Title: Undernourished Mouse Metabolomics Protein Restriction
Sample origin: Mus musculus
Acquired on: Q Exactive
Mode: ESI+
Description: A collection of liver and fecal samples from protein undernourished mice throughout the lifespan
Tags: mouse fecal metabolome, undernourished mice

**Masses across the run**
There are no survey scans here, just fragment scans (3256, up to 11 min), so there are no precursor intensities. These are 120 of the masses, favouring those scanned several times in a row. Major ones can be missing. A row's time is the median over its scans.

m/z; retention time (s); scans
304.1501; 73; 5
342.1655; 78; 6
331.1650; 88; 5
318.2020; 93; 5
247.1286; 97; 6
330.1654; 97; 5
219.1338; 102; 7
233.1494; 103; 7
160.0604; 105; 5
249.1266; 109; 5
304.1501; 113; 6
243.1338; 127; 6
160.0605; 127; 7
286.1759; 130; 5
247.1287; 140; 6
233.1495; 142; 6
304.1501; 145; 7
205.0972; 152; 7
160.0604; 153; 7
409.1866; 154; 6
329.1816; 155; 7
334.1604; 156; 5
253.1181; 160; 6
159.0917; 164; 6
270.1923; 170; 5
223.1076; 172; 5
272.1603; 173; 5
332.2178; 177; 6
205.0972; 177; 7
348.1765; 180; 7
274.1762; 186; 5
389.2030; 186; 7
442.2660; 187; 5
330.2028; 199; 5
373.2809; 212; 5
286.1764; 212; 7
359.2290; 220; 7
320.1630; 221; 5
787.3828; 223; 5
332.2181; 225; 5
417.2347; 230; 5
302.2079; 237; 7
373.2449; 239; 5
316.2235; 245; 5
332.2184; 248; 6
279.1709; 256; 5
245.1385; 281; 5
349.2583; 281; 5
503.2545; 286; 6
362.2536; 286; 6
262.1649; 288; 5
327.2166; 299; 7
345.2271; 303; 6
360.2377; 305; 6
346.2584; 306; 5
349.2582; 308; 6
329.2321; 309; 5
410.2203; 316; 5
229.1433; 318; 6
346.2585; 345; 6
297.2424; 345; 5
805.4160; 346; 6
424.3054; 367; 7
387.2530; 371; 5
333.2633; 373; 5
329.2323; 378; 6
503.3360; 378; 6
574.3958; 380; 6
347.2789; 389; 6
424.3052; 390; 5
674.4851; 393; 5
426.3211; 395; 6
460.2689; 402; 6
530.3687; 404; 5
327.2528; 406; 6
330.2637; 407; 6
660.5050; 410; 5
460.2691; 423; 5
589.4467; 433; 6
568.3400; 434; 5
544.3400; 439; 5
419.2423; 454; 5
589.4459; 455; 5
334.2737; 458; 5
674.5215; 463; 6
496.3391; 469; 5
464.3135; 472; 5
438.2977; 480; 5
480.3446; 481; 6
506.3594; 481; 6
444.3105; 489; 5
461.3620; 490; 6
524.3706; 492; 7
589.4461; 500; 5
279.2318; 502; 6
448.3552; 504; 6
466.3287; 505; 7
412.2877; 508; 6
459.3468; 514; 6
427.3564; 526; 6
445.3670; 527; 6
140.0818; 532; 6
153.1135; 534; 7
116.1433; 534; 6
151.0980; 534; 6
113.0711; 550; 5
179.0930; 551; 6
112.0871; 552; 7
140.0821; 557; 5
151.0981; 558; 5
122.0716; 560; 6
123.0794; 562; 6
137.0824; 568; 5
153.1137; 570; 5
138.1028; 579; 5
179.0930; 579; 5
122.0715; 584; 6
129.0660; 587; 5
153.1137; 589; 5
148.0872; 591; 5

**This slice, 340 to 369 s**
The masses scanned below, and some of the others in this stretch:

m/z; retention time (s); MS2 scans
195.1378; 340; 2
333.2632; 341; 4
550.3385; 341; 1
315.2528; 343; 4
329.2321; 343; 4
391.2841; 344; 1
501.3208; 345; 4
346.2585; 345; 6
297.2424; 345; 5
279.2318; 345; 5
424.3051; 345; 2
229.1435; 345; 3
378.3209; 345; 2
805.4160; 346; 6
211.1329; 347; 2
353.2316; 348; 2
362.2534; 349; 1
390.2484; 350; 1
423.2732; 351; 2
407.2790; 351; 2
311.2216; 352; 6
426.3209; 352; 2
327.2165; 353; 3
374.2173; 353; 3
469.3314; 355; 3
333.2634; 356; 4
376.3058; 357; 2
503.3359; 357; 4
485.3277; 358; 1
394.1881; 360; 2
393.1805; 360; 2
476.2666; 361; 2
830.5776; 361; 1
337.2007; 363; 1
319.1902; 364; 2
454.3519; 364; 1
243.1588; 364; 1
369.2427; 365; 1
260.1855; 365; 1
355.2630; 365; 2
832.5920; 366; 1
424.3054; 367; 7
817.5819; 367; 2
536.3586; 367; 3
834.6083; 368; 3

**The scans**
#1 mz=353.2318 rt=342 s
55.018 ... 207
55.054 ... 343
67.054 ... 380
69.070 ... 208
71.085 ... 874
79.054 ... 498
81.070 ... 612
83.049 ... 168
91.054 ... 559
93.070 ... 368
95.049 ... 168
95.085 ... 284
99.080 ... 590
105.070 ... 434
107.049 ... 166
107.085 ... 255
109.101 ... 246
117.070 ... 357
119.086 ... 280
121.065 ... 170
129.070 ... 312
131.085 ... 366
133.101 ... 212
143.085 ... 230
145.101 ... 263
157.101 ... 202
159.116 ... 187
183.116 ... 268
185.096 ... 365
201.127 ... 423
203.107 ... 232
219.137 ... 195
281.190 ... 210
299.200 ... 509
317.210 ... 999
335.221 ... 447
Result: Level 3: related to the [M+H-H2O]+ ion of alprostadil, CCCCCC(O)C=CC1C(O)CC(=O)C1CCCCCCC(=O)O, with +O (+15.9949 Da). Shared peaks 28, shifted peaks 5. Ion formula C20H33O5+. The link is tentative.
Assigned peaks:
  55.018 = C3H3O+
  55.054 = C4H7+
  67.054 = C5H7+
  69.070 = C5H9+
  79.054 = C6H7+
  81.070 = C6H9+
  83.049 = C5H7O+
  91.054 = C7H7+
  93.070 = C7H9+
  95.049 = C6H7O+
  95.085 = C7H11+
  99.080 = C6H11O+
  105.070 = C8H9+
  107.049 = C7H7O+
  107.085 = C8H11+
  109.101 = C8H13+
  117.070 = C9H9+
  119.086 = C9H11+
  121.065 = C8H9O+
  129.070 = C10H9+
  131.085 = C10H11+
  133.101 = C10H13+
  143.085 = C11H11+
  145.101 = C11H13+
  157.101 = C12H13+
  159.116 = C12H15+
  299.200 = C20H27O2+ loss of 3 H2O
  317.210 = C20H29O3+ loss of 2 H2O
  335.221 = C20H31O4+ loss of H2O

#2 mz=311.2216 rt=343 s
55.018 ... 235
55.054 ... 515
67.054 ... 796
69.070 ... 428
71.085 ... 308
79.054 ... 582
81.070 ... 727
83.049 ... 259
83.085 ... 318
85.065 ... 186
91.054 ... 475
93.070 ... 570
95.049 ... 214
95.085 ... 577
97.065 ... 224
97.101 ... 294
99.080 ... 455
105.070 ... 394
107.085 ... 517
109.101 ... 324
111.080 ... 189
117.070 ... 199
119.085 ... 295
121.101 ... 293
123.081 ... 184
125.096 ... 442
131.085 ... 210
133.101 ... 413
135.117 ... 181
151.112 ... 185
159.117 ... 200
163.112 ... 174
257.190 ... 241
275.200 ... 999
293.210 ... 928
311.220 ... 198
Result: Ion formula C18H31O4+; adduct and structure open. (p = 1.00).
Assigned peaks:
  55.018 = C3H3O+
  55.054 = C4H7+
  67.054 = C5H7+
  69.070 = C5H9+
  71.085 = C5H11+
  79.054 = C6H7+
  81.070 = C6H9+
  83.049 = C5H7O+
  83.085 = C6H11+
  85.065 = C5H9O+
  91.054 = C7H7+
  93.070 = C7H9+
  95.049 = C6H7O+
  95.085 = C7H11+
  97.065 = C6H9O+
  97.101 = C7H13+
  99.080 = C6H11O+
  105.070 = C8H9+
  107.085 = C8H11+
  109.101 = C8H13+
  111.080 = C7H11O+
  117.070 = C9H9+
  119.085 = C9H11+
  121.101 = C9H13+
  123.081 = C8H11O+
  125.096 = C8H13O+
  131.085 = C10H11+
  133.101 = C10H13+
  135.117 = C10H15+
  151.112 = C10H15O+
  159.117 = C12H15+
  163.112 = C11H15O+
  257.190 = C18H25O+ loss of 3 H2O
  275.200 = C18H27O2+ loss of 2 H2O
  293.210 = C18H29O3+ loss of H2O
  311.220 = precursor

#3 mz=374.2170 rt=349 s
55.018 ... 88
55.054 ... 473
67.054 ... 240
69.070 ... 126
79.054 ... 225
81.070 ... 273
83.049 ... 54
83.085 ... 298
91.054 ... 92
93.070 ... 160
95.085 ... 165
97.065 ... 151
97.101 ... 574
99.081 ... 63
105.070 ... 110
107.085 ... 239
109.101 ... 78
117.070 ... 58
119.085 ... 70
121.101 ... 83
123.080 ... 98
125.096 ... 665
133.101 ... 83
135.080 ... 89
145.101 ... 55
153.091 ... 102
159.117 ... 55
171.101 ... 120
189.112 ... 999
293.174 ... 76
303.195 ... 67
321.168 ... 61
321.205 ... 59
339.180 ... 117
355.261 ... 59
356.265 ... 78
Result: Ion formula C18H32NO7+; adduct and structure open. (p = 0.92).
Assigned peaks:
  55.018 = C3H3O+
  55.054 = C4H7+
  67.054 = C5H7+
  69.070 = C5H9+
  79.054 = C6H7+
  81.070 = C6H9+
  83.049 = C5H7O+
  83.085 = C6H11+
  91.054 = C7H7+
  93.070 = C7H9+
  95.085 = C7H11+
  97.065 = C6H9O+
  97.101 = C7H13+
  99.081 = C6H11O+
  105.070 = C8H9+
  107.085 = C8H11+
  109.101 = C8H13+
  117.070 = C9H9+
  119.085 = C9H11+
  121.101 = C9H13+
  123.080 = C8H11O+
  125.096 = C8H13O+
  133.101 = C10H13+
  135.080 = C9H11O+
  145.101 = C11H13+
  153.091 = C9H13O2+
  159.117 = C12H15+
  171.101 = C9H15O3+
  189.112 = C9H17O4+
  293.174 = C17H25O4+
  321.168 = C18H25O5+ loss of 2 H2O + NH3
  339.180 = C18H27O6+ loss of H2O + NH3

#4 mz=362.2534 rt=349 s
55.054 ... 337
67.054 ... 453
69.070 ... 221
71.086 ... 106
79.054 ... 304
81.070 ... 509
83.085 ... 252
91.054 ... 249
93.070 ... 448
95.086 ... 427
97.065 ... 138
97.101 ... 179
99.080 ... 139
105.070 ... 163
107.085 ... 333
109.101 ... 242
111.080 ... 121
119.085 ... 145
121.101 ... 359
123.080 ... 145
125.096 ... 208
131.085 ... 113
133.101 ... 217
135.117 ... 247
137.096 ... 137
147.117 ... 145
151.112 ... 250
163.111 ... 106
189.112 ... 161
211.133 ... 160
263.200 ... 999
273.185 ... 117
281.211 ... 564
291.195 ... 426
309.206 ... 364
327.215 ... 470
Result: Ion C18H36NO6+, likely [M+NH4]+ of C18H32O6; structure open. (p = 0.99).
Ranked candidates for C18H32O6 [M+NH4]+:
  0.12 9-hydroxy-10-oxooctadecanedioic acid, O=C(O)CCCCCCCC(=O)C(O)CCCCCCCC(=O)O
  0.03 delta14-9-PhytoF, CCC(O)C=CC(O)C1CC(O)C(CCCCCCCC(=O)O)O1
  0.03 delta10-13-PhytoF, CCC1OC(C(O)C=CC(O)CCCCCCCC(=O)O)CC1O
  0.82 other
Assigned peaks:
  55.054 = C4H7+
  67.054 = C5H7+
  69.070 = C5H9+
  71.086 = C5H11+
  79.054 = C6H7+
  81.070 = C6H9+
  83.085 = C6H11+
  91.054 = C7H7+
  93.070 = C7H9+
  95.086 = C7H11+
  97.065 = C6H9O+
  97.101 = C7H13+
  99.080 = C6H11O+
  105.070 = C8H9+
  107.085 = C8H11+
  109.101 = C8H13+
  111.080 = C7H11O+
  119.085 = C9H11+
  121.101 = C9H13+
  123.080 = C8H11O+
  125.096 = C8H13O+
  131.085 = C10H11+
  133.101 = C10H13+
  135.117 = C10H15+
  137.096 = C9H13O+
  147.117 = C11H15+
  151.112 = C10H15O+
  163.111 = C11H15O+
  189.112 = C9H17O4+
  263.200 = C17H27O2+
  273.185 = C18H25O2+
  281.211 = C17H29O3+
  291.195 = C18H27O3+
  309.206 = C18H29O4+ loss of 2 H2O + NH3
  327.215 = C18H31O5+ loss of H2O + NH3

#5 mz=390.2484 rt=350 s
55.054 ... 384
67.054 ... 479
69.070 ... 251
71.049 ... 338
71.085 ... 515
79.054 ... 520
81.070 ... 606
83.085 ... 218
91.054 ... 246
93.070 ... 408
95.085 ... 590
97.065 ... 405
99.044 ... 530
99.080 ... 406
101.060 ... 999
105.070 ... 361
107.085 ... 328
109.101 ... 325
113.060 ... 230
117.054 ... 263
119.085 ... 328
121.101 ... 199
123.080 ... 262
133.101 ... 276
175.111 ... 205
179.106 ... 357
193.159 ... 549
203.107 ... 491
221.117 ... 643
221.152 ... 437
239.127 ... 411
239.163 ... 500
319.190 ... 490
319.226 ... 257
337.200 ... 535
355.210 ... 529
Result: Ion C19H36NO7+, likely [M+NH4]+ of C19H32O7; structure open. (p = 0.96).
Assigned peaks:
  55.054 = C4H7+
  67.054 = C5H7+
  69.070 = C5H9+
  71.049 = C4H7O+
  71.085 = C5H11+
  79.054 = C6H7+
  81.070 = C6H9+
  83.085 = C6H11+
  91.054 = C7H7+
  93.070 = C7H9+
  95.085 = C7H11+
  97.065 = C6H9O+
  99.044 = C5H7O2+
  99.080 = C6H11O+
  101.060 = C5H9O2+
  105.070 = C8H9+
  107.085 = C8H11+
  109.101 = C8H13+
  113.060 = C6H9O2+
  117.054 = C5H9O3+
  119.085 = C9H11+
  121.101 = C9H13+
  123.080 = C8H11O+
  133.101 = C10H13+
  175.111 = C12H15O+
  179.106 = C11H15O2+
  193.159 = C13H21O+
  203.107 = C13H15O2+
  239.163 = C14H23O3+
  319.190 = C19H27O4+
  337.200 = C19H29O5+ loss of 2 H2O + NH3
  355.210 = C19H31O6+ loss of H2O + NH3

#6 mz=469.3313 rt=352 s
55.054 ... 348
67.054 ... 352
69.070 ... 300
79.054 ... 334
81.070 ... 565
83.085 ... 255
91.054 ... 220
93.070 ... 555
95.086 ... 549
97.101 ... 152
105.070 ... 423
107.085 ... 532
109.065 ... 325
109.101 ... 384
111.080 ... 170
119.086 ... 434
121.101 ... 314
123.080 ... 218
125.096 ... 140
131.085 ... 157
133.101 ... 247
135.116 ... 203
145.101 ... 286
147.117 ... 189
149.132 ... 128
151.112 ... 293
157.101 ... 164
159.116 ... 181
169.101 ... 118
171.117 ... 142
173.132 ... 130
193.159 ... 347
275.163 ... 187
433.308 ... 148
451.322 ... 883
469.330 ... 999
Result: Ion formula C30H45O4+; adduct and structure open. (p = 0.99).
Assigned peaks:
  55.054 = C4H7+
  67.054 = C5H7+
  69.070 = C5H9+
  79.054 = C6H7+
  81.070 = C6H9+
  83.085 = C6H11+
  91.054 = C7H7+
  93.070 = C7H9+
  95.086 = C7H11+
  97.101 = C7H13+
  105.070 = C8H9+
  107.085 = C8H11+
  109.065 = C7H9O+
  109.101 = C8H13+
  111.080 = C7H11O+
  119.086 = C9H11+
  121.101 = C9H13+
  123.080 = C8H11O+
  125.096 = C8H13O+
  131.085 = C10H11+
  133.101 = C10H13+
  135.116 = C10H15+
  145.101 = C11H13+
  147.117 = C11H15+
  149.132 = C11H17+
  151.112 = C10H15O+
  157.101 = C12H13+
  159.116 = C12H15+
  169.101 = C13H13+
  171.117 = C13H15+
  173.132 = C13H17+
  193.159 = C13H21O+
  275.163 = C17H23O3+
  433.308 = C30H41O2+ loss of 2 H2O
  469.330 = precursor

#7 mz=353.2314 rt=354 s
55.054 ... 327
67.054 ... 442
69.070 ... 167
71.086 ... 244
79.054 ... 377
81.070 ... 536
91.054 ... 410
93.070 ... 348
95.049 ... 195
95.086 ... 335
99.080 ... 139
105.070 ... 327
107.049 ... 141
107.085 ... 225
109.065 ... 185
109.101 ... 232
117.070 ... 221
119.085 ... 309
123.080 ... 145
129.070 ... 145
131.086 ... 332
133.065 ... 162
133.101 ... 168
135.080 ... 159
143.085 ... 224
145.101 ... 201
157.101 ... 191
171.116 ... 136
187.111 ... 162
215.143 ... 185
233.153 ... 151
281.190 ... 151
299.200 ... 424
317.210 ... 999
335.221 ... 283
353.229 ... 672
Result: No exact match. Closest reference: FA 18:2;O3 ([M+H-H2O]+ 311.2217), shifted by +42.0106 (+C2H2O). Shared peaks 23, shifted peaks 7. That gives C20H33O5+. The scaffold is a hypothesis.
Assigned peaks:
  55.054 = C4H7+
  67.054 = C5H7+
  69.070 = C5H9+
  79.054 = C6H7+
  81.070 = C6H9+
  91.054 = C7H7+
  93.070 = C7H9+
  95.049 = C6H7O+
  95.086 = C7H11+
  105.070 = C8H9+
  107.085 = C8H11+
  109.065 = C7H9O+
  109.101 = C8H13+
  117.070 = C9H9+
  119.085 = C9H11+
  123.080 = C8H11O+
  131.086 = C10H11+
  133.065 = C9H9O+
  133.101 = C10H13+
  135.080 = C9H11O+
  145.101 = C11H13+
  171.116 = C13H15+
  187.111 = C13H15O+
  281.190 = C20H25O+
  299.200 = C20H27O2+ loss of 3 H2O
  317.210 = C20H29O3+ loss of 2 H2O
  335.221 = C20H31O4+ loss of H2O
  353.229 = precursor

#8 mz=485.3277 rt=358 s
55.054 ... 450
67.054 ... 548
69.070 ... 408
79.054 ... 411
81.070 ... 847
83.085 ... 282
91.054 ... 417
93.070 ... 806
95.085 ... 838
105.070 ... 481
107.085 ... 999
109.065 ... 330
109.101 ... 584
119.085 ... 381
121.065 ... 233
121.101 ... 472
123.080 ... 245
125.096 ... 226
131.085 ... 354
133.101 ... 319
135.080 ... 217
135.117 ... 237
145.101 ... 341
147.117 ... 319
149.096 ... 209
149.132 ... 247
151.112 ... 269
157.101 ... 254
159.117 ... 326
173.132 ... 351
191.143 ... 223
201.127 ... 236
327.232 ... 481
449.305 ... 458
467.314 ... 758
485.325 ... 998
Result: Ion formula C30H45O5+; adduct and structure open. (p = 1.00).
Assigned peaks:
  55.054 = C4H7+
  67.054 = C5H7+
  69.070 = C5H9+
  79.054 = C6H7+
  81.070 = C6H9+
  83.085 = C6H11+
  91.054 = C7H7+
  93.070 = C7H9+
  95.085 = C7H11+
  105.070 = C8H9+
  107.085 = C8H11+
  109.065 = C7H9O+
  109.101 = C8H13+
  119.085 = C9H11+
  121.065 = C8H9O+
  121.101 = C9H13+
  123.080 = C8H11O+
  125.096 = C8H13O+
  131.085 = C10H11+
  133.101 = C10H13+
  135.080 = C9H11O+
  135.117 = C10H15+
  145.101 = C11H13+
  147.117 = C11H15+
  149.096 = C10H13O+
  149.132 = C11H17+
  151.112 = C10H15O+
  157.101 = C12H13+
  159.117 = C12H15+
  173.132 = C13H17+
  191.143 = C13H19O+
  201.127 = C14H17O+
  327.232 = C22H31O2+
  449.305 = C30H41O3+ loss of 2 H2O
  467.314 = C30H43O4+ loss of H2O
  485.325 = precursor

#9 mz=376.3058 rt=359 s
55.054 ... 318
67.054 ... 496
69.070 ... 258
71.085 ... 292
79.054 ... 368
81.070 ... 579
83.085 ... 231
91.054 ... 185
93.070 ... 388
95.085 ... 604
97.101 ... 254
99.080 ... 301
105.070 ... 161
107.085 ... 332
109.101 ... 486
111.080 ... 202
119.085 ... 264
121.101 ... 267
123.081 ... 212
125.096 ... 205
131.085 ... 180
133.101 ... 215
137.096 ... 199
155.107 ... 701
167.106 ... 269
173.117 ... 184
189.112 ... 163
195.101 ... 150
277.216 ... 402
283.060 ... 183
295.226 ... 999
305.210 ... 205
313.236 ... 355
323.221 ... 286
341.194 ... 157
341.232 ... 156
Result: Ion C20H42NO5+, likely [M+NH4]+ of C20H38O5; structure open. (p = 0.95). Likely class: Fatty Acyls.
Assigned peaks:
  55.054 = C4H7+
  67.054 = C5H7+
  69.070 = C5H9+
  71.085 = C5H11+
  79.054 = C6H7+
  81.070 = C6H9+
  83.085 = C6H11+
  91.054 = C7H7+
  93.070 = C7H9+
  95.085 = C7H11+
  97.101 = C7H13+
  99.080 = C6H11O+
  105.070 = C8H9+
  107.085 = C8H11+
  109.101 = C8H13+
  111.080 = C7H11O+
  119.085 = C9H11+
  121.101 = C9H13+
  123.081 = C8H11O+
  125.096 = C8H13O+
  131.085 = C10H11+
  133.101 = C10H13+
  137.096 = C9H13O+
  155.107 = C9H15O2+
  167.106 = C10H15O2+
  173.117 = C9H17O3+
  189.112 = C9H17O4+
  195.101 = C11H15O3+
  277.216 = C18H29O2+
  295.226 = C18H31O3+
  313.236 = C18H33O4+

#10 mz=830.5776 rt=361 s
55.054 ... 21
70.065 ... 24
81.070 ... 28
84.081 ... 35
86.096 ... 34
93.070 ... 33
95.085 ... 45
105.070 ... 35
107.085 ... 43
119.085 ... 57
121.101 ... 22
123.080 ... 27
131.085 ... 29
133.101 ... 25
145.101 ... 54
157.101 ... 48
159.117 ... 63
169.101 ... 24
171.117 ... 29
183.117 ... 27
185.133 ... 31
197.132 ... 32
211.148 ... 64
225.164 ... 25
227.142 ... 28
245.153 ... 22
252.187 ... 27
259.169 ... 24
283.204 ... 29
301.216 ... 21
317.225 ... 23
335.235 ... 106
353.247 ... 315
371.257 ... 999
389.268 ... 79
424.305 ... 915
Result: Likely 3-Dehydrocholic acid, CC(CCC(=O)O)C1CCC2C3C(O)CC4CC(=O)CCC4(C)C3CC(O)C12C or a close isomer (C24H38O5, [2M+NH4]+). (p = 0.78). Likely class: Steroids and steroid derivatives. Another ion of the same compound would help confirm this.
Assigned peaks:
  95.085 = C7H11+
  107.085 = C8H11+
  119.085 = C9H11+
  145.101 = C11H13+
  157.101 = C12H13+
  159.117 = C12H15+
  211.148 = C16H19+
  353.247 = C24H33O2+
  371.257 = C24H35O3+
  389.268 = C24H37O4+
  424.305 = C24H42NO5+

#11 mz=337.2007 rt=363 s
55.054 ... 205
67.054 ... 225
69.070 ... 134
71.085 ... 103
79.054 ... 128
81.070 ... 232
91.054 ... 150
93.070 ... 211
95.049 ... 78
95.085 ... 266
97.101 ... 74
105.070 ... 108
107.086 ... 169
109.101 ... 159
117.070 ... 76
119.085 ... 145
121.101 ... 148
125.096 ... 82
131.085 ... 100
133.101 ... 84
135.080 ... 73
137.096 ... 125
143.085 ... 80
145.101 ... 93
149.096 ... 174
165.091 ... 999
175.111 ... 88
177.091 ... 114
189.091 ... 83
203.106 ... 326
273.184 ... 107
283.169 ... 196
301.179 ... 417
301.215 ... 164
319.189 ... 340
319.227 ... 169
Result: Ion formula C19H29O5+; adduct and structure open. (p = 0.99).
Assigned peaks:
  55.054 = C4H7+
  67.054 = C5H7+
  69.070 = C5H9+
  71.085 = C5H11+
  79.054 = C6H7+
  81.070 = C6H9+
  91.054 = C7H7+
  93.070 = C7H9+
  95.049 = C6H7O+
  95.085 = C7H11+
  97.101 = C7H13+
  105.070 = C8H9+
  107.086 = C8H11+
  109.101 = C8H13+
  117.070 = C9H9+
  119.085 = C9H11+
  121.101 = C9H13+
  125.096 = C8H13O+
  131.085 = C10H11+
  133.101 = C10H13+
  135.080 = C9H11O+
  137.096 = C9H13O+
  143.085 = C11H11+
  145.101 = C11H13+
  149.096 = C10H13O+
  165.091 = C10H13O2+
  175.111 = C12H15O+
  177.091 = C11H13O2+
  189.091 = C12H13O2+
  203.106 = C13H15O2+
  273.184 = C18H25O2+ loss of CH2O2 + H2O
  283.169 = C19H23O2+ loss of 3 H2O
  301.179 = C19H25O3+ loss of 2 H2O
  319.189 = C19H27O4+ loss of H2O

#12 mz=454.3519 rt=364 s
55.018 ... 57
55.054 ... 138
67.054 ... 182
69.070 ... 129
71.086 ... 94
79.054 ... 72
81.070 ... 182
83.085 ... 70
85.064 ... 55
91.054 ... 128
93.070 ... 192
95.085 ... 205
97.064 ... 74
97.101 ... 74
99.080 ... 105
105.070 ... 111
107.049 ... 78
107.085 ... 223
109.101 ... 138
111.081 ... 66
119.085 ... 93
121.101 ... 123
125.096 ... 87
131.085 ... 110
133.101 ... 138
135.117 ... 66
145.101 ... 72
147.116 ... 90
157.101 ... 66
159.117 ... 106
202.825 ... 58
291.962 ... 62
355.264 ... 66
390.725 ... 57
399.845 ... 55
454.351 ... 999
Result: Ion formula C26H48NO5+; adduct and structure open. (p = 0.98).
Assigned peaks:
  55.018 = C3H3O+
  55.054 = C4H7+
  67.054 = C5H7+
  69.070 = C5H9+
  71.086 = C5H11+
  79.054 = C6H7+
  81.070 = C6H9+
  83.085 = C6H11+
  85.064 = C5H9O+
  91.054 = C7H7+
  93.070 = C7H9+
  95.085 = C7H11+
  97.064 = C6H9O+
  97.101 = C7H13+
  99.080 = C6H11O+
  105.070 = C8H9+
  107.049 = C7H7O+
  107.085 = C8H11+
  109.101 = C8H13+
  111.081 = C7H11O+
  119.085 = C9H11+
  121.101 = C9H13+
  125.096 = C8H13O+
  131.085 = C10H11+
  133.101 = C10H13+
  135.117 = C10H15+
  145.101 = C11H13+
  147.116 = C11H15+
  157.101 = C12H13+
  159.117 = C12H15+
  454.351 = precursor

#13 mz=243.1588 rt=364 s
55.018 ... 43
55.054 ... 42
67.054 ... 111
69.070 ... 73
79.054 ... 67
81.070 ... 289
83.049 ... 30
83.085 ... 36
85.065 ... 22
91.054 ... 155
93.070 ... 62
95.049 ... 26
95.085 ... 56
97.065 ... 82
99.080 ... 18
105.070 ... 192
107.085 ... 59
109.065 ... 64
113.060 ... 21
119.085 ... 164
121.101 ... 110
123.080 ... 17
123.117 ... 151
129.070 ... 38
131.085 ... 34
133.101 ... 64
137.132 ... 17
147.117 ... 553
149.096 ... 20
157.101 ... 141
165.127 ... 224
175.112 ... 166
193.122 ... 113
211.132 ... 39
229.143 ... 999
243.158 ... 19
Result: Ion formula C13H23O4+; adduct and structure open. (p = 1.00).
Assigned peaks:
  55.018 = C3H3O+
  55.054 = C4H7+
  67.054 = C5H7+
  69.070 = C5H9+
  79.054 = C6H7+
  81.070 = C6H9+
  91.054 = C7H7+
  93.070 = C7H9+
  95.085 = C7H11+
  97.065 = C6H9O+
  105.070 = C8H9+
  107.085 = C8H11+
  109.065 = C7H9O+
  119.085 = C9H11+
  121.101 = C9H13+
  123.117 = C9H15+
  133.101 = C10H13+
  147.117 = C11H15+
  157.101 = C12H13+
  165.127 = C11H17O+ loss of C2H6O3
  175.112 = C12H15O+
  193.122 = C12H17O2+
  229.143 = C12H21O4+ loss of CH2
  243.158 = precursor

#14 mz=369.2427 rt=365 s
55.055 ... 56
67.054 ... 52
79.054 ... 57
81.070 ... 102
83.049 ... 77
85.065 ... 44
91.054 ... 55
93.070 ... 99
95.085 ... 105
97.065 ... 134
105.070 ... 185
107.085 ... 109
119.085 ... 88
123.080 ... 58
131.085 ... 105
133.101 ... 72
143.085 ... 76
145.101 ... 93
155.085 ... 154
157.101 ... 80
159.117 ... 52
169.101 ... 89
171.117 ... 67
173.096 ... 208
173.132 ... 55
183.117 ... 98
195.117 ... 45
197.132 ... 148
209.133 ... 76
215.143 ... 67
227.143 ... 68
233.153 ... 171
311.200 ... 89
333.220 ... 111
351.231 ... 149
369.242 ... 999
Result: Level 3: related to the [M+H-H2O]+ ion of Canrenoic acid, CC12CCC(=O)C=C1C=CC1C2CCC2(C)C1CCC2(O)CCC(=O)O, with +C2H4 (+28.0313 Da). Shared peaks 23, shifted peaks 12. That gives C24H33O3+. The scaffold is a hypothesis.
Assigned peaks:
  55.055 = C4H7+
  67.054 = C5H7+
  79.054 = C6H7+
  81.070 = C6H9+
  83.049 = C5H7O+
  91.054 = C7H7+
  93.070 = C7H9+
  95.085 = C7H11+
  97.065 = C6H9O+
  105.070 = C8H9+
  107.085 = C8H11+
  119.085 = C9H11+
  131.085 = C10H11+
  133.101 = C10H13+
  143.085 = C11H11+
  145.101 = C11H13+
  155.085 = C12H11+
  157.101 = C12H13+
  159.117 = C12H15+
  169.101 = C13H13+
  171.117 = C13H15+
  173.096 = C12H13O+
  173.132 = C13H17+
  183.117 = C14H15+
  195.117 = C15H15+
  197.132 = C15H17+
  209.133 = C16H17+
  215.143 = C15H19O+
  227.143 = C16H19O+
  311.200 = C21H27O2+ loss of C3H6O
  333.220 = C24H29O+ loss of 2 H2O
  351.231 = C24H31O2+ loss of H2O
  369.242 = precursor

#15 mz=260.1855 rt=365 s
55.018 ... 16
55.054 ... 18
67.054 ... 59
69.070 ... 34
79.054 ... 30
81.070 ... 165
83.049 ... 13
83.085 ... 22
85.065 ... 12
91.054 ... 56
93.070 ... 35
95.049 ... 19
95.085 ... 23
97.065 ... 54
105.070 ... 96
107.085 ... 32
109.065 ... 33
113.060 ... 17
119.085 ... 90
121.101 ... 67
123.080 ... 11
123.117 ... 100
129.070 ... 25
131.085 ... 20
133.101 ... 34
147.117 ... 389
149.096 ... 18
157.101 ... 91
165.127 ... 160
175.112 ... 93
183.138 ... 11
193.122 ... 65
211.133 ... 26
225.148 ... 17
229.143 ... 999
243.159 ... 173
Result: Ion formula C13H26NO4+; adduct and structure open. (p = 1.00).
Assigned peaks:
  67.054 = C5H7+
  81.070 = C6H9+
  91.054 = C7H7+
  97.065 = C6H9O+
  105.070 = C8H9+
  119.085 = C9H11+
  121.101 = C9H13+
  123.117 = C9H15+
  147.117 = C11H15+
  157.101 = C12H13+
  165.127 = C11H17O+
  175.112 = C12H15O+
  193.122 = C12H17O2+
  229.143 = C12H21O4+ loss of CH5N
  243.159 = C13H23O4+ loss of NH3

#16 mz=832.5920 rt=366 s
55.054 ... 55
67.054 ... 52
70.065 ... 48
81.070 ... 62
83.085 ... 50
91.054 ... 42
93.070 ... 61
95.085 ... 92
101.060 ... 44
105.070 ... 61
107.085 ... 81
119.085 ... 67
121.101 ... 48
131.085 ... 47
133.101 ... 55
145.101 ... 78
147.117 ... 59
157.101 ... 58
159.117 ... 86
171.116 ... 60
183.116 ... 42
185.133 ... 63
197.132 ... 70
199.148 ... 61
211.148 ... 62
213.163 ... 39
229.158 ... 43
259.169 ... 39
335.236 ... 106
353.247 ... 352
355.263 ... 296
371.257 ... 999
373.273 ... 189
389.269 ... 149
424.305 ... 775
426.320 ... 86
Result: Ion formula probably C48H82NO10+. (p = 0.69).
Assigned peaks:
  55.054 = C4H7+
  67.054 = C5H7+
  81.070 = C6H9+
  83.085 = C6H11+
  91.054 = C7H7+
  93.070 = C7H9+
  95.085 = C7H11+
  101.060 = C5H9O2+
  105.070 = C8H9+
  107.085 = C8H11+
  119.085 = C9H11+
  121.101 = C9H13+
  131.085 = C10H11+
  133.101 = C10H13+
  145.101 = C11H13+
  147.117 = C11H15+
  157.101 = C12H13+
  159.117 = C12H15+
  171.116 = C13H15+
  183.116 = C14H15+
  185.133 = C14H17+
  197.132 = C15H17+
  199.148 = C15H19+
  211.148 = C16H19+
  229.158 = C16H21O+
  335.236 = C24H31O+
  353.247 = C24H33O2+
  355.263 = C24H35O2+
  371.257 = C24H35O3+
  373.273 = C24H37O3+
  389.269 = C24H37O4+
  424.305 = C24H42NO5+
  426.320 = C24H44NO5+

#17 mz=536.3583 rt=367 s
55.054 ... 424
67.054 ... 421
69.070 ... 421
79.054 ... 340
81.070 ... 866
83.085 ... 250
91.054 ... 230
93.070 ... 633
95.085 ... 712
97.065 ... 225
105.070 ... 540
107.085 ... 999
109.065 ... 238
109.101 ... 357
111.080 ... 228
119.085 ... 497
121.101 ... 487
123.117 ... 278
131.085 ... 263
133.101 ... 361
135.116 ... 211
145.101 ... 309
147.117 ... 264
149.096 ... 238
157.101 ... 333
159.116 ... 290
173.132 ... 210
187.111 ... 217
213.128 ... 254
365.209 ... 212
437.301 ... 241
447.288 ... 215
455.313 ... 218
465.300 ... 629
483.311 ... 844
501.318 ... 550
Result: Ion C30H50NO7+, likely [M+NH4]+ of C30H46O7; structure open. (p = 0.78).
Assigned peaks:
  55.054 = C4H7+
  67.054 = C5H7+
  69.070 = C5H9+
  79.054 = C6H7+
  81.070 = C6H9+
  83.085 = C6H11+
  91.054 = C7H7+
  93.070 = C7H9+
  95.085 = C7H11+
  97.065 = C6H9O+
  105.070 = C8H9+
  107.085 = C8H11+
  109.065 = C7H9O+
  109.101 = C8H13+
  111.080 = C7H11O+
  119.085 = C9H11+
  121.101 = C9H13+
  123.117 = C9H15+
  131.085 = C10H11+
  133.101 = C10H13+
  135.116 = C10H15+
  145.101 = C11H13+
  147.117 = C11H15+
  149.096 = C10H13O+
  157.101 = C12H13+
  159.116 = C12H15+
  173.132 = C13H17+
  187.111 = C13H15O+
  213.128 = C15H17O+
  447.288 = C30H39O3+
  465.300 = C30H41O4+
  483.311 = C30H43O5+ loss of 2 H2O + NH3

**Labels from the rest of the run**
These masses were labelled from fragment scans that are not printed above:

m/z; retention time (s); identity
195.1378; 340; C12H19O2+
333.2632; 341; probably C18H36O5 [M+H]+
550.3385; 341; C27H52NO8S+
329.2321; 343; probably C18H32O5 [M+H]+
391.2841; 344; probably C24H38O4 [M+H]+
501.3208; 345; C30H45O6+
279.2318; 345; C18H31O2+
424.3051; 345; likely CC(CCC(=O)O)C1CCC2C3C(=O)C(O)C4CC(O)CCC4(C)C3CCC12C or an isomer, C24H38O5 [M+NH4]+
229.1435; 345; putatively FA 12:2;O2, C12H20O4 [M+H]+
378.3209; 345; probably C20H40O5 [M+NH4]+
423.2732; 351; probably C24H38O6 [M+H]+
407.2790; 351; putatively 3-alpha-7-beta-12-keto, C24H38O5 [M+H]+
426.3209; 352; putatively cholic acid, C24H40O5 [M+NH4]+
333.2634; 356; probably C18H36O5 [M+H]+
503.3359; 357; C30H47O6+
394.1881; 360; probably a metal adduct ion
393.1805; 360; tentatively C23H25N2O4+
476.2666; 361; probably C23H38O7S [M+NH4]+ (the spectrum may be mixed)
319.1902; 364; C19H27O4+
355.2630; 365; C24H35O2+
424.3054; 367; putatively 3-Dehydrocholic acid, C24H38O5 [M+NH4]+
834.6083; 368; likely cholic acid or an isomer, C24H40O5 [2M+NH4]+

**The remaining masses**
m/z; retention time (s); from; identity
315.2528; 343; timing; probably [M+H-H2O]+ of the molecule that gives 333.2632 (C18H36O5)
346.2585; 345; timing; probably [M+NH4]+ of the molecule that gives 329.2321 (C18H32O5)
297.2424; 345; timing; probably [M+H-2H2O]+ of the molecule that gives 333.2632 (C18H36O5)
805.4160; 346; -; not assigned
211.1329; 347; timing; probably [M+H-H2O]+ of the molecule that gives 229.1435 (putatively FA 12:2;O2)
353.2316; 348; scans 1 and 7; C20H33O5+
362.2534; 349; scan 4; probably C18H32O6 [M+NH4]+
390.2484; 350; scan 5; probably C19H32O7 [M+NH4]+
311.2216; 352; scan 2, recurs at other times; C18H31O4+ (perhaps background, or a peak's tail)
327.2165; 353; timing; probably [M+H-H2O]+ of the molecule that gives 362.2534 (C18H32O6)
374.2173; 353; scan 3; C18H32NO7+
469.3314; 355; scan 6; C30H45O4+
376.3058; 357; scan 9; probably C20H38O5 [M+NH4]+
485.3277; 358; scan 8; C30H45O5+
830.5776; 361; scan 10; likely 3-Dehydrocholic acid or an isomer, C24H38O5 [2M+NH4]+
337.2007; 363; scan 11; C19H29O5+
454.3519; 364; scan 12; C26H48NO5+
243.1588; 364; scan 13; C13H23O4+
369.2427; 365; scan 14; C24H33O3+
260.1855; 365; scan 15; C13H26NO4+
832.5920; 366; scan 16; tentatively C48H82NO10+
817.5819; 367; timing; probably [2M+H]+ of the molecule that gives 834.6083 (likely cholic acid or an isomer)
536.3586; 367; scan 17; probably C30H46O7 [M+NH4]+

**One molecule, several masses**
- At 341 s, 3 masses probably come from one molecule, C18H36O5: 333.2632 [M+H]+, 315.2528 [M+H-H2O]+ and 297.2424 [M+H-2H2O]+.
- At 343 s, 2 masses probably come from one molecule, C18H32O5: 329.2321 [M+H]+ and 346.2585 [M+NH4]+.
- At 345 s, 2 masses probably come from one molecule, putatively FA 12:2;O2 (C12H20O4): 229.1435 [M+H]+ and 211.1329 [M+H-H2O]+.
- At 349 s, 2 masses probably come from one molecule, C18H32O6: 362.2534 [M+NH4]+ and 327.2165 [M+H-H2O]+.
- At 368 s, 2 masses probably come from one molecule, likely cholic acid or an isomer (C24H40O5): 834.6083 [2M+NH4]+ and 817.5819 [2M+H]+.